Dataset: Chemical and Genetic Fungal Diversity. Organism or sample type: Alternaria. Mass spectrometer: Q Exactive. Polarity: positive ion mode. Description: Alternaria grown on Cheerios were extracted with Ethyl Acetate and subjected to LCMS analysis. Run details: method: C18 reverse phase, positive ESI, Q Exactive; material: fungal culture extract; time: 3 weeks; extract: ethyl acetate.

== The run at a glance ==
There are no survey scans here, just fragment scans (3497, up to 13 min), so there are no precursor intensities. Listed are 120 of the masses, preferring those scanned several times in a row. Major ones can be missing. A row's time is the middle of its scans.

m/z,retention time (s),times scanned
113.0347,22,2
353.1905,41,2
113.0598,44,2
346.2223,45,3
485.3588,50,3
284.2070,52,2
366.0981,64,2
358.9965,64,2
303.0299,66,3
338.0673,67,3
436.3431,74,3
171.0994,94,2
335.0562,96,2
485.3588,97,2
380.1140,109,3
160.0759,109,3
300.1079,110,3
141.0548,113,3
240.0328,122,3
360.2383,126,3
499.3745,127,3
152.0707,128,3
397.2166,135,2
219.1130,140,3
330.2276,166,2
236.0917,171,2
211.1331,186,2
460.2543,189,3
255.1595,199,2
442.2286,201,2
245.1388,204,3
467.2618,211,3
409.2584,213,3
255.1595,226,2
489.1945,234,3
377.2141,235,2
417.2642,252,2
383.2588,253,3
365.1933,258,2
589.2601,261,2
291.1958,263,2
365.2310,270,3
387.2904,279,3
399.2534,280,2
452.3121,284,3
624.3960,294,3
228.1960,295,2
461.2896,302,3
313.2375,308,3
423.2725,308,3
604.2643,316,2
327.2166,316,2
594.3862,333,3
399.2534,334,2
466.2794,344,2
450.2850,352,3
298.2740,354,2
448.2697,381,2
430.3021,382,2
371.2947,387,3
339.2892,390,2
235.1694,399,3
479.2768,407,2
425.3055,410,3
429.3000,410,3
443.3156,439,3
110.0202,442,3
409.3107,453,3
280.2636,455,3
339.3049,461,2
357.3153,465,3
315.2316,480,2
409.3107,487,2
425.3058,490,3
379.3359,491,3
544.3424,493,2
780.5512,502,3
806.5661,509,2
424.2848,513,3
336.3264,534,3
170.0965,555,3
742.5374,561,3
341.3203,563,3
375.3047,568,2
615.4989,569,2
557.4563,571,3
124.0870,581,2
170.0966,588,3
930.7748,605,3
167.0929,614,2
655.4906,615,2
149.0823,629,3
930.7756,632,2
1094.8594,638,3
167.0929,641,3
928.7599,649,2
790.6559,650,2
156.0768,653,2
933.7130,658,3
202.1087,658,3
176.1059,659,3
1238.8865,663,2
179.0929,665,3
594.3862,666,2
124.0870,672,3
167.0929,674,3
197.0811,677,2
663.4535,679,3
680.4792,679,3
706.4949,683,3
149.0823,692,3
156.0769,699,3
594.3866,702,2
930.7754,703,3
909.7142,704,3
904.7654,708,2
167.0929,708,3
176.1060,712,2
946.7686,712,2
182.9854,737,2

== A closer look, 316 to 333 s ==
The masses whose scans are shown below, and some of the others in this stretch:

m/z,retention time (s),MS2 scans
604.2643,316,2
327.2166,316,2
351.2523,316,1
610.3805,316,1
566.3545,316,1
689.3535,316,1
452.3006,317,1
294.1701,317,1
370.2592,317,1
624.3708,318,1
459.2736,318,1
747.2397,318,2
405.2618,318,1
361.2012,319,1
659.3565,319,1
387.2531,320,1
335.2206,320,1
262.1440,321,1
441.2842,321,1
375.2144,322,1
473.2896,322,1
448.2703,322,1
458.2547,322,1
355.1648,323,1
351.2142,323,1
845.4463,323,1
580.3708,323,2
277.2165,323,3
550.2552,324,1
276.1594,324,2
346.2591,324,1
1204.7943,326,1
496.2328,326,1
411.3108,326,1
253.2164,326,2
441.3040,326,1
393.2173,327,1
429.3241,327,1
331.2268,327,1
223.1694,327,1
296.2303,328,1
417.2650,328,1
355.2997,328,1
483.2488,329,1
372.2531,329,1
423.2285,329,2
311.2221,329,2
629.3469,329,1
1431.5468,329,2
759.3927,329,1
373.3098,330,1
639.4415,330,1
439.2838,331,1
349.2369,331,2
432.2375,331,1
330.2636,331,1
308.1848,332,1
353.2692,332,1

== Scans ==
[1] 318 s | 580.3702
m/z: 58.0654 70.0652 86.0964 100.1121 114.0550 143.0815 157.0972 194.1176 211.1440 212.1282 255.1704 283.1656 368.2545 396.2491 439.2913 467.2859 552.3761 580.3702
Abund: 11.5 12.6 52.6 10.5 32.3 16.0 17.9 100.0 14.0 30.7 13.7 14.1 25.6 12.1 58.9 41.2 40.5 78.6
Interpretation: [M+H]+ of C29H49N5O7. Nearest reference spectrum destruxin B2, CC(C)CC1OC(=O)CCNC(=O)C(C)N(C)C(=O)C(C(C)C)N(C)C(=O)C(C(C)C)NC(=O)C2CCCN2C1=O; the fit is partial, so an isomer is as likely.
Peak formulas, by exact mass:
58.0654 C3H8N+
70.0652 C4H8N+
86.0964 C5H12N+
114.0550 C5H8NO2+
157.0972 C7H13N2O2+
194.1176 C11H16NO2+
211.1440 C11H19N2O2+
212.1282 C11H18NO3+
255.1704 C13H23N2O3+
283.1656 C14H23N2O4+
368.2545 C19H34N3O4+
439.2913 C22H39N4O5+
467.2859 C23H39N4O6+
580.3702 C29H50N5O7+ (precursor)

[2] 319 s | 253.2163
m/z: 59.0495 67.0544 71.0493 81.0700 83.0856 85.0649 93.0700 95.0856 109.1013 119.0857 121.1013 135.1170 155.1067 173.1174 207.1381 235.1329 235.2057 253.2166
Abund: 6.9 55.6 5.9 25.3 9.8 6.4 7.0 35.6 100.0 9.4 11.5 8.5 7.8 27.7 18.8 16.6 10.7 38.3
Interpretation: Ion formula C16H29O2+; adduct and structure open. Estimated probability 1.00.
Peak formulas, by exact mass:
59.0495 C3H7O+
67.0544 C5H7+
71.0493 C4H7O+
81.0700 C6H9+
83.0856 C6H11+
85.0649 C5H9O+
93.0700 C7H9+
95.0856 C7H11+
109.1013 C8H13+
119.0857 C9H11+
135.1170 C10H15+
155.1067 C9H15O2+ (loss of C7H14)
235.2057 C16H27O+ (loss of H2O)
253.2166 C16H29O2+ (precursor)

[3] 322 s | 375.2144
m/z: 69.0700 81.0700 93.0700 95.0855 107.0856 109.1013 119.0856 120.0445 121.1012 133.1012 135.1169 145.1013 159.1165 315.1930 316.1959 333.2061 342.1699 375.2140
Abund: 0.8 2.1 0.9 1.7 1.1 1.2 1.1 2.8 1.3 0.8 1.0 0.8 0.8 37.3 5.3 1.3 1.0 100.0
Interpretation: Ion C20H32NaO5+, likely [M+Na]+ of C20H32O5; structure open. Estimated probability 0.97.
Peak formulas, by exact mass:
81.0700 C6H9+
95.0855 C7H11+
315.1930 C18H28NaO3+ (loss of C2H4O2)
375.2140 C20H32NaO5+ (precursor)

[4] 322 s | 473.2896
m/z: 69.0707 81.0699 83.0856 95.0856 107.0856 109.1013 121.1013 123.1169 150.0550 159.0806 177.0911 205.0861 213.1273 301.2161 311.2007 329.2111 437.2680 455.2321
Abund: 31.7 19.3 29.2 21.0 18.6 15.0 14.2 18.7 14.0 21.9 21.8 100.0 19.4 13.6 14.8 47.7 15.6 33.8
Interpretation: Ion formula C28H41O6+; adduct and structure open. Estimated probability 0.99.
Peak formulas, by exact mass:
69.0707 C5H9+
81.0699 C6H9+
83.0856 C6H11+
95.0856 C7H11+
107.0856 C8H11+
109.1013 C8H13+
159.0806 C11H11O+
177.0911 C11H13O2+
205.0861 C12H13O3+
213.1273 C15H17O+
301.2161 C20H29O2+
311.2007 C21H27O2+
329.2111 C21H29O3+
437.2680 C28H37O4+ (loss of 2 H2O)

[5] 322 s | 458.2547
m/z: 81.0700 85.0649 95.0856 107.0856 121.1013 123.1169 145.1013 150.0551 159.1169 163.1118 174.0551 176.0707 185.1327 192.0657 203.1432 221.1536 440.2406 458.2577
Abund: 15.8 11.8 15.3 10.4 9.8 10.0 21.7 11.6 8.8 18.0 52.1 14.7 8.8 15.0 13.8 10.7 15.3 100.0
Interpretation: Tentative formulas, best first: C26H36NO6+ 0.79; C21H41NNaO6S+ 0.10. Under C26H36NO6+: assigned product ions: 221.1536 C14H21O2+, 203.1432 C14H19O+, 192.0657 C10H10NO3+, 185.1327 C14H17+, 176.0707 C10H10NO2+, 174.0551 C10H8NO2+, 163.1118 C11H15O+, 159.1169 C12H15+, 150.0551 C8H8NO2+, 145.1013 C11H13+, 107.0856 C8H11+, 95.0856 C7H11+, 85.0649 C5H9O+, 81.0700 C6H9+. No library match.

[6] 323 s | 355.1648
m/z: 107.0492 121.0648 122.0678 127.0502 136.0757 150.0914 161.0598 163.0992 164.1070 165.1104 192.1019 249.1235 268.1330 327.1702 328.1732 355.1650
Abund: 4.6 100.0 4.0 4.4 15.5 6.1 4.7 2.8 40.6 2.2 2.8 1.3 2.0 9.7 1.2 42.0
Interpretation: Ion C20H23N2O4+, likely [M+H]+ of C20H22N2O4; structure open. Estimated probability 1.00.
Possible structures for C20H22N2O4 [M+H]+ (probability):
COc1ccc(CC2C(=O)NC(Cc3ccc(O)cc3)C(=O)N2C)cc1 (in silico), p=0.22
none of these, p=0.78
Peak formulas, by exact mass:
107.0492 C7H7O+
121.0648 C8H9O+
127.0502 C5H7N2O2+
136.0757 C8H10NO+
150.0914 C9H12NO+
161.0598 C10H9O2+
164.1070 C10H14NO+
327.1702 C19H23N2O3+ (loss of CO)
355.1650 C20H23N2O4+ (precursor)

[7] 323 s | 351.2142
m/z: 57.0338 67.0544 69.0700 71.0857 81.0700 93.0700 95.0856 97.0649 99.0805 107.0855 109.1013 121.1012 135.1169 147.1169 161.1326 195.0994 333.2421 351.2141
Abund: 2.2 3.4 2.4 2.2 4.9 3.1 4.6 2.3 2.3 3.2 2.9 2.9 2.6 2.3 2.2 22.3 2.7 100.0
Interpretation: Ion C18H32NaO5+, likely [M+Na]+ of C18H32O5; structure open. Estimated probability 0.97.
Peak formulas, by exact mass:
57.0338 C3H5O+
67.0544 C5H7+
69.0700 C5H9+
71.0857 C5H11+
81.0700 C6H9+
93.0700 C7H9+
95.0856 C7H11+
97.0649 C6H9O+
99.0805 C6H11O+
107.0855 C8H11+
109.1013 C8H13+
135.1169 C10H15+
147.1169 C11H15+
161.1326 C12H17+
195.0994 C9H16NaO3+
351.2141 C18H32NaO5+ (precursor)

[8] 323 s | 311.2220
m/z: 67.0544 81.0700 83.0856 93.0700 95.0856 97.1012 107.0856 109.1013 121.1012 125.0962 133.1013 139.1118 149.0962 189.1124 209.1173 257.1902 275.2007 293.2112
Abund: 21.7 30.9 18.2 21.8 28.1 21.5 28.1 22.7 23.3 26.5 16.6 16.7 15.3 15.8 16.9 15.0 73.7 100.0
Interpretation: Ion formula C18H31O4+; adduct and structure open. Estimated probability 1.00.
Peak formulas, by exact mass:
67.0544 C5H7+
81.0700 C6H9+
83.0856 C6H11+
93.0700 C7H9+
95.0856 C7H11+
97.1012 C7H13+
107.0856 C8H11+
109.1013 C8H13+
125.0962 C8H13O+
139.1118 C9H15O+
149.0962 C10H13O+
189.1124 C9H17O4+
209.1173 C12H17O3+
257.1902 C18H25O+ (loss of 3 H2O)
275.2007 C18H27O2+ (loss of 2 H2O)
293.2112 C18H29O3+ (loss of H2O)

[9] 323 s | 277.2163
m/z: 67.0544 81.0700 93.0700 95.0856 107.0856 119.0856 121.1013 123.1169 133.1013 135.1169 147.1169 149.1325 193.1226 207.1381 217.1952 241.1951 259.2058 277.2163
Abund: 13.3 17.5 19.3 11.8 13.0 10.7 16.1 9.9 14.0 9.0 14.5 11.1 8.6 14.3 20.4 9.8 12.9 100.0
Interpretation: Ion formula C18H29O2+; adduct and structure open. Estimated probability 1.00.
Peak formulas, by exact mass:
67.0544 C5H7+
81.0700 C6H9+
93.0700 C7H9+
95.0856 C7H11+
107.0856 C8H11+
119.0856 C9H11+
135.1169 C10H15+
147.1169 C11H15+
149.1325 C11H17+
193.1226 C12H17O2+ (loss of C6H12)
207.1381 C13H19O2+ (loss of C5H10)
217.1952 C16H25+ (loss of C2H4O2)
241.1951 C18H25+ (loss of 2 H2O)
259.2058 C18H27O+ (loss of H2O)
277.2163 C18H29O2+ (precursor)

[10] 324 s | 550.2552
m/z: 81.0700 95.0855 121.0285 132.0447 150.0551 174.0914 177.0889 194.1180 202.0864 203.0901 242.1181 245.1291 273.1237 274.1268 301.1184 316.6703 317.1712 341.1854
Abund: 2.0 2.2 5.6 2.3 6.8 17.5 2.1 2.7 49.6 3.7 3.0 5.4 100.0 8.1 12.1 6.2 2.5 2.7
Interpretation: Tentative composition C30H36N3O7+. Estimated probability 0.57.
Peak formulas, by exact mass:
121.0285 C7H5O2+
150.0551 C8H8NO2+
174.0914 C11H12NO+
202.0864 C12H12NO2+
245.1291 C14H17N2O2+
273.1237 C15H17N2O3+
301.1184 C16H17N2O4+

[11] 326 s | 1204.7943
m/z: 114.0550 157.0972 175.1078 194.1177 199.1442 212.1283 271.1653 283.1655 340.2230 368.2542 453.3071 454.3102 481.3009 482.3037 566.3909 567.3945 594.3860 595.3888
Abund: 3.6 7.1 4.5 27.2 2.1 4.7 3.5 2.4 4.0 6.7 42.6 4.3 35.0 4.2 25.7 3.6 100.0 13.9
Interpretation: Tentative composition C60H106N11O14+. Another ion of the same compound would help confirm this. Much of the strong signal is not assigned to this ion.

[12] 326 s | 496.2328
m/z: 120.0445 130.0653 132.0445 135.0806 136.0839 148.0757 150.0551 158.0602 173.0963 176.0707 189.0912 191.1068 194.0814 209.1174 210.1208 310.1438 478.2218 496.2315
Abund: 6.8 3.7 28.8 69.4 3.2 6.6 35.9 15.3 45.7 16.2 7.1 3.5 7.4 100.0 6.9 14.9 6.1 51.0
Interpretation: Ion formula C28H34NO7+; adduct and structure open. Estimated probability 0.99.
Peak formulas, by exact mass:
120.0445 C7H6NO+
132.0445 C8H6NO+
135.0806 C9H11O+
148.0757 C9H10NO+
150.0551 C8H8NO2+
158.0602 C10H8NO+
173.0963 C12H13O+
176.0707 C10H10NO2+
189.0912 C12H13O2+
194.0814 C10H12NO3+
209.1174 C12H17O3+
310.1438 C19H20NO3+
478.2218 C28H32NO6+ (loss of H2O)
496.2315 C28H34NO7+ (precursor)

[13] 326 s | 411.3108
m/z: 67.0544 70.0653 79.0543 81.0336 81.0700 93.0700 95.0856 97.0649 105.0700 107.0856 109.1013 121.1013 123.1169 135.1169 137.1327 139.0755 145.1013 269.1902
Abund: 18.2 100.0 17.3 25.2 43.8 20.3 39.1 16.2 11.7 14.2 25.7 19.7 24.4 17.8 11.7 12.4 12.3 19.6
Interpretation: Small ions: 145.1013 C11H13+, 137.1327 C10H17+, 135.1169 C10H15+, 109.1013 C8H13+, 107.0856 C8H11+, 105.0700 C8H9+, 97.0649 C6H9O+, 95.0856 C7H11+, 93.0700 C7H9+, 81.0700 C6H9+, 81.0336 C5H5O+, 79.0543 C6H7+, 70.0653 C4H8N+, 67.0544 C5H7+. Possible markers: 70.0653 (proline immonium). Formula: undetermined. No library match.

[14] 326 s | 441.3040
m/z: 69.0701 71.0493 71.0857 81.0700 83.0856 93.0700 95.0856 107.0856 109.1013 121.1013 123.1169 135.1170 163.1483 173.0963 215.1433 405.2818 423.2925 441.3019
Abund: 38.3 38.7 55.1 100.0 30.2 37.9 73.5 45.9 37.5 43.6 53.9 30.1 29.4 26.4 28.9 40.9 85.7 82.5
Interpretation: Neutral losses: H2O to 423.2925, 2 H2O to 405.2818. Tentative formulas, best first: C25H45O4S+ 0.51. Under C25H45O4S+: assigned ions: 423.2925 C25H43O3S+, 405.2818 C25H41O2S+, 215.1433 C15H19O+, 173.0963 C12H13O+, 163.1483 C12H19+, 135.1170 C10H15+, 109.1013 C8H13+, 107.0856 C8H11+, 95.0856 C7H11+, 93.0700 C7H9+, 83.0856 C6H11+, 81.0700 C6H9+, 71.0857 C5H11+, 71.0493 C4H7O+, 69.0701 C5H9+. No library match.

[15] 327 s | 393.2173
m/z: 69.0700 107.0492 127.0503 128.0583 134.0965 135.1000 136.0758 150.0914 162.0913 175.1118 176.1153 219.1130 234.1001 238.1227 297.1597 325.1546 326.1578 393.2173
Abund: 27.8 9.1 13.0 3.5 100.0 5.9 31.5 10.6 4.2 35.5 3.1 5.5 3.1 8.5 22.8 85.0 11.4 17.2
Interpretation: Likely Alternarizine A, CC(C)=CCOc1ccc(CC2NC(=O)C(Cc3ccccc3)N(C)C2=O)cc1 or a close isomer (C24H28N2O3, [M+H]+). Estimated probability 0.72. Likely class: Carboxylic acids and derivatives.
Peak formulas, by exact mass:
69.0700 C5H9+
107.0492 C7H7O+
127.0503 C5H7N2O2+
134.0965 C9H12N+
136.0758 C8H10NO+
150.0914 C9H12NO+
162.0913 C10H12NO+
175.1118 C12H15O+
219.1130 C12H15N2O2+
238.1227 C16H16NO+
297.1597 C18H21N2O2+ (loss of C6H8O)
325.1546 C19H21N2O3+ (loss of C5H8)
393.2173 C24H29N2O3+ (precursor)

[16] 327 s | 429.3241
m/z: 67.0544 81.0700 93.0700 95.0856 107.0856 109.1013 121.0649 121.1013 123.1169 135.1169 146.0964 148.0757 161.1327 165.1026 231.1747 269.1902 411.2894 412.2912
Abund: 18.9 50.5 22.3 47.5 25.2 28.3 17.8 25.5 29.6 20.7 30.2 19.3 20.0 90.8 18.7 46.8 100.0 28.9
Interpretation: Small ions: 165.1026 C9H13N2O+, 161.1327 C12H17+, 146.0964 C10H12N+, 135.1169 C10H15+, 121.0649 C8H9O+, 109.1013 C8H13+, 107.0856 C8H11+, 95.0856 C7H11+, 93.0700 C7H9+, 81.0700 C6H9+, 67.0544 C5H7+. Formula: undetermined. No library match.

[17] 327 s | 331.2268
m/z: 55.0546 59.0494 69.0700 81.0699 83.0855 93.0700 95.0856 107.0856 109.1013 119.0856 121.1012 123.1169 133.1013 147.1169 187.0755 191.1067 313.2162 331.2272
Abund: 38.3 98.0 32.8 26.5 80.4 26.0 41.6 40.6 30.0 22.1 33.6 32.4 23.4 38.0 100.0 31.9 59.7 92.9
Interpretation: Ion formula C21H31O3+; adduct and structure open. Estimated probability 0.99.
Peak formulas, by exact mass:
55.0546 C4H7+
59.0494 C3H7O+
69.0700 C5H9+
81.0699 C6H9+
83.0855 C6H11+
93.0700 C7H9+
95.0856 C7H11+
107.0856 C8H11+
109.1013 C8H13+
119.0856 C9H11+
147.1169 C11H15+
187.0755 C12H11O2+
191.1067 C12H15O2+
313.2162 C21H29O2+ (loss of H2O)
331.2272 C21H31O3+ (precursor)

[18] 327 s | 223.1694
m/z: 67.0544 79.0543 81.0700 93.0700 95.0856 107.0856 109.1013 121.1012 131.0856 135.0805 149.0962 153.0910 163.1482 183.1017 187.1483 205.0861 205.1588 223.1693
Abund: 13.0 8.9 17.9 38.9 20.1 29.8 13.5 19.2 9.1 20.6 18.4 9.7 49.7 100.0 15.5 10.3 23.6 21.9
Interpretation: Ion formula C14H23O2+; adduct and structure open. Estimated probability 1.00.
Peak formulas, by exact mass:
67.0544 C5H7+
79.0543 C6H7+
81.0700 C6H9+
93.0700 C7H9+
95.0856 C7H11+
107.0856 C8H11+
109.1013 C8H13+
135.0805 C9H11O+ (loss of C5H12O)
149.0962 C10H13O+ (loss of C4H10O)
153.0910 C9H13O2+ (loss of C5H10)
163.1482 C12H19+ (loss of C2H4O2)
187.1483 C14H19+ (loss of 2 H2O)
205.1588 C14H21O+ (loss of H2O)
223.1693 C14H23O2+ (precursor)

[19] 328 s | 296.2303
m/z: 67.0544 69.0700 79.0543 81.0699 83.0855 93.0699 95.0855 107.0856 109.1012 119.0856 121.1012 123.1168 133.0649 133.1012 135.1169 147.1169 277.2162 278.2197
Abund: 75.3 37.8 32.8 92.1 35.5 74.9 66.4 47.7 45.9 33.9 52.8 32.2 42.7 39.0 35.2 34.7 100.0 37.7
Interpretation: Ion C18H31O3+, likely [M+H]+ of C18H30O3; structure open. The selected precursor is its M+1 isotope peak. Estimated probability 0.90.

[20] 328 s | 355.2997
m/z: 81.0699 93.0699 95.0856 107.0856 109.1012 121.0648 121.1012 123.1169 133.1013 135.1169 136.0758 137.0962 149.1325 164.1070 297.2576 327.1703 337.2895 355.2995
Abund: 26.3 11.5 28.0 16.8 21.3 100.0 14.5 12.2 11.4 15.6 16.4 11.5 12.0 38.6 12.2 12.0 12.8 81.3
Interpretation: Ion formula C25H39O+; adduct and structure open. Estimated probability 1.00.
Peak formulas, by exact mass:
81.0699 C6H9+
93.0699 C7H9+
95.0856 C7H11+
107.0856 C8H11+
109.1012 C8H13+
121.0648 C8H9O+
135.1169 C10H15+
137.0962 C9H13O+
149.1325 C11H17+
297.2576 C22H33+ (loss of C3H6O)
337.2895 C25H37+ (loss of H2O)
355.2995 C25H39O+ (precursor)

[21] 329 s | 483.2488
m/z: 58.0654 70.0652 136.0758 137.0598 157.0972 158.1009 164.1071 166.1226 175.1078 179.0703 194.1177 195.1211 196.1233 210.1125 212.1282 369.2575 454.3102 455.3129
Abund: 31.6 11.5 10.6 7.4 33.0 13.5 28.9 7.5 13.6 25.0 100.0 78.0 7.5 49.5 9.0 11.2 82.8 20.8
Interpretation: Small ions: 166.1226 C10H16NO+, 164.1071 C10H14NO+, 157.0972 C7H13N2O2+, 136.0758 C8H10NO+, 70.0652 C4H8N+, 58.0654 C3H8N+. Formula: undetermined. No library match.

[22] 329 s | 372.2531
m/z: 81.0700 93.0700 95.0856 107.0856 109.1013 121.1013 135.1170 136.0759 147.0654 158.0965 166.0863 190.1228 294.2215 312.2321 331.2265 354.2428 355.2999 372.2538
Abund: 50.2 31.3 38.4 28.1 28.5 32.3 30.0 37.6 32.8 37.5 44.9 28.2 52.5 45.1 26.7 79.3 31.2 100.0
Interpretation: Ion formula C23H34NO3+; adduct and structure open. Estimated probability 0.93.
Peak formulas, by exact mass:
81.0700 C6H9+
93.0700 C7H9+
95.0856 C7H11+
107.0856 C8H11+
109.1013 C8H13+
135.1170 C10H15+
136.0759 C8H10NO+
158.0965 C11H12N+
166.0863 C9H12NO2+
190.1228 C12H16NO+
294.2215 C21H28N+ (loss of C2H6O3)
312.2321 C21H30NO+ (loss of C2H4O2)
331.2265 C21H31O3+ (loss of C2H3N)
354.2428 C23H32NO2+ (loss of H2O)
372.2538 C23H34NO3+ (precursor)

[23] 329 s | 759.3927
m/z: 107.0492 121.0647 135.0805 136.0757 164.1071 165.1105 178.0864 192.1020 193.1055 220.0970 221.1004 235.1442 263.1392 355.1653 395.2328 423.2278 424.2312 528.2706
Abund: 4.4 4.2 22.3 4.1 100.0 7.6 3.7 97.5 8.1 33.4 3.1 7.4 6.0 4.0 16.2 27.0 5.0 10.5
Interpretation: Ion formula C39H60NaO13+; adduct and structure open. Another ion of the same compound would help confirm this. Much of the strong signal is not assigned to this ion.

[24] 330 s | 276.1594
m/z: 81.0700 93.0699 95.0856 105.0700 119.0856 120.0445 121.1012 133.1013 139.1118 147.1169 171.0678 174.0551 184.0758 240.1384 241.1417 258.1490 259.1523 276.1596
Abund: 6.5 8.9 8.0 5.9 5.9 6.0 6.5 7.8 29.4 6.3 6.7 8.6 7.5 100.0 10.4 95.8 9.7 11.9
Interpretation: Ion formula C16H22NO3+; adduct and structure open. Estimated probability 0.99.
Peak formulas, by exact mass:
81.0700 C6H9+
93.0699 C7H9+
95.0856 C7H11+
105.0700 C8H9+
119.0856 C9H11+
120.0445 C7H6NO+
139.1118 C9H15O+
147.1169 C11H15+
174.0551 C10H8NO2+
240.1384 C16H18NO+ (loss of 2 H2O)
258.1490 C16H20NO2+ (loss of H2O)
276.1596 C16H22NO3+ (precursor)

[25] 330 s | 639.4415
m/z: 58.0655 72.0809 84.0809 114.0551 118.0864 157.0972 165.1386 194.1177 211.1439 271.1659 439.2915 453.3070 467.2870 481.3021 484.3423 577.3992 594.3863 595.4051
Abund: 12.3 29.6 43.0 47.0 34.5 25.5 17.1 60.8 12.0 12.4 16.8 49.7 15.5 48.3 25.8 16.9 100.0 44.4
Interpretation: Small ions: 165.1386 C10H17N2+, 157.0972 C7H13N2O2+, 118.0864 C5H12NO2+, 114.0551 C5H8NO2+, 84.0809 C5H10N+, 72.0809 C4H10N+, 58.0655 C3H8N+. Possible markers: 84.0809 (lysine or pipecolate immonium). Formula: undetermined. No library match.

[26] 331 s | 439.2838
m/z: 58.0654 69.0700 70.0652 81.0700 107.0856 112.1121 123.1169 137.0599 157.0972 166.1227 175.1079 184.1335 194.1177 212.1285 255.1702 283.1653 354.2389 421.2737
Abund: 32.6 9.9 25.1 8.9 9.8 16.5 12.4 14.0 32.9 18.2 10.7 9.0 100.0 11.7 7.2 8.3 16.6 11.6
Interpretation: Neutral losses: H2O to 421.2737. Small ions: 166.1227 C10H16NO+, 157.0972 C7H13N2O2+, 137.0599 C8H9O2+, 112.1121 C7H14N+, 107.0856 C8H11+, 81.0700 C6H9+, 70.0652 C4H8N+, 69.0700 C5H9+, 58.0654 C3H8N+. Possible markers: 70.0652 (proline immonium). Tentative formulas, best first: C20H43N2O6S+ 0.12. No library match.

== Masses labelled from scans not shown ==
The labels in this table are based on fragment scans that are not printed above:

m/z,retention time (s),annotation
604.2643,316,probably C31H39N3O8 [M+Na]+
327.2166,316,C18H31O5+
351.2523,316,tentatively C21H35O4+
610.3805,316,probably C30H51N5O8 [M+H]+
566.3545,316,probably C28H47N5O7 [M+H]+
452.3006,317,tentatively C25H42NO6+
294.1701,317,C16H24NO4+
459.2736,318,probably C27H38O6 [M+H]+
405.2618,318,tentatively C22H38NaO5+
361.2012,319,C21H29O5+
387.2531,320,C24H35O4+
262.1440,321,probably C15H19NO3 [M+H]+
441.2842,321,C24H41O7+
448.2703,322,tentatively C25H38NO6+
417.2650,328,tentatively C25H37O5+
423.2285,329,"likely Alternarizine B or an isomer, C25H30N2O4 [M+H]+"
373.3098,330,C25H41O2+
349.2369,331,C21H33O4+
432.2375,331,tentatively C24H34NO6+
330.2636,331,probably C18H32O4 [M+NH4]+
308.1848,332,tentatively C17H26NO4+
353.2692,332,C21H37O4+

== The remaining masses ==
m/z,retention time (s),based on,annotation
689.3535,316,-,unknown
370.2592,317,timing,probably [M+NH4]+ of the molecule that gives 375.2144 (C20H32O5)
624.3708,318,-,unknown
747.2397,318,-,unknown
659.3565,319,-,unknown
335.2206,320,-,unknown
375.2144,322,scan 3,probably C20H32O5 [M+Na]+
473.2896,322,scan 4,C28H41O6+
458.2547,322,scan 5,unknown
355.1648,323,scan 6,probably C20H22N2O4 [M+H]+
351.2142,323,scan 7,probably C18H32O5 [M+Na]+
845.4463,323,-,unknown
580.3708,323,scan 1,"tentatively destruxin B2 or an isomer, C29H49N5O7 [M+H]+"
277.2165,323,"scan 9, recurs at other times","C18H29O2+ (perhaps background, or a peak's tail)"
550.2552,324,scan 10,tentatively C30H36N3O7+
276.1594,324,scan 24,C16H22NO3+
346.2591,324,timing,probably [M+NH4]+ of the molecule that gives 351.2142 (C18H32O5)
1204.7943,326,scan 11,tentatively C60H106N11O14+ (the spectrum may be mixed)
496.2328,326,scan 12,C28H34NO7+
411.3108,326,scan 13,unknown
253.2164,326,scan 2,C16H29O2+
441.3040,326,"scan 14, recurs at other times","unknown (perhaps background, or a peak's tail)"
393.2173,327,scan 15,"likely Alternarizine A or an isomer, C24H28N2O3 [M+H]+"
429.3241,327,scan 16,unknown
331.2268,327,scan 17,C21H31O3+
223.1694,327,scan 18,C14H23O2+
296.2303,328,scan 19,perhaps an isotope peak of C18H31O3+
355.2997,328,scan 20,C25H39O+
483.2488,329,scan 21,unknown
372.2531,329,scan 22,C23H34NO3+
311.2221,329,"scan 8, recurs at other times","C18H31O4+ (perhaps background, or a peak's tail)"
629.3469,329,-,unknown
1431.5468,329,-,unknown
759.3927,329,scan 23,probably C39H60NaO13+ (the spectrum may be mixed)
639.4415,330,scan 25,unknown
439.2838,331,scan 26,unknown

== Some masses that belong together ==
- At 322 s, 2 masses probably come from one molecule, C20H32O5: 375.2144 [M+Na]+ and 370.2592 [M+NH4]+.
- At 323 s, 2 masses probably come from one molecule, C18H32O5: 351.2142 [M+Na]+ and 346.2591 [M+NH4]+.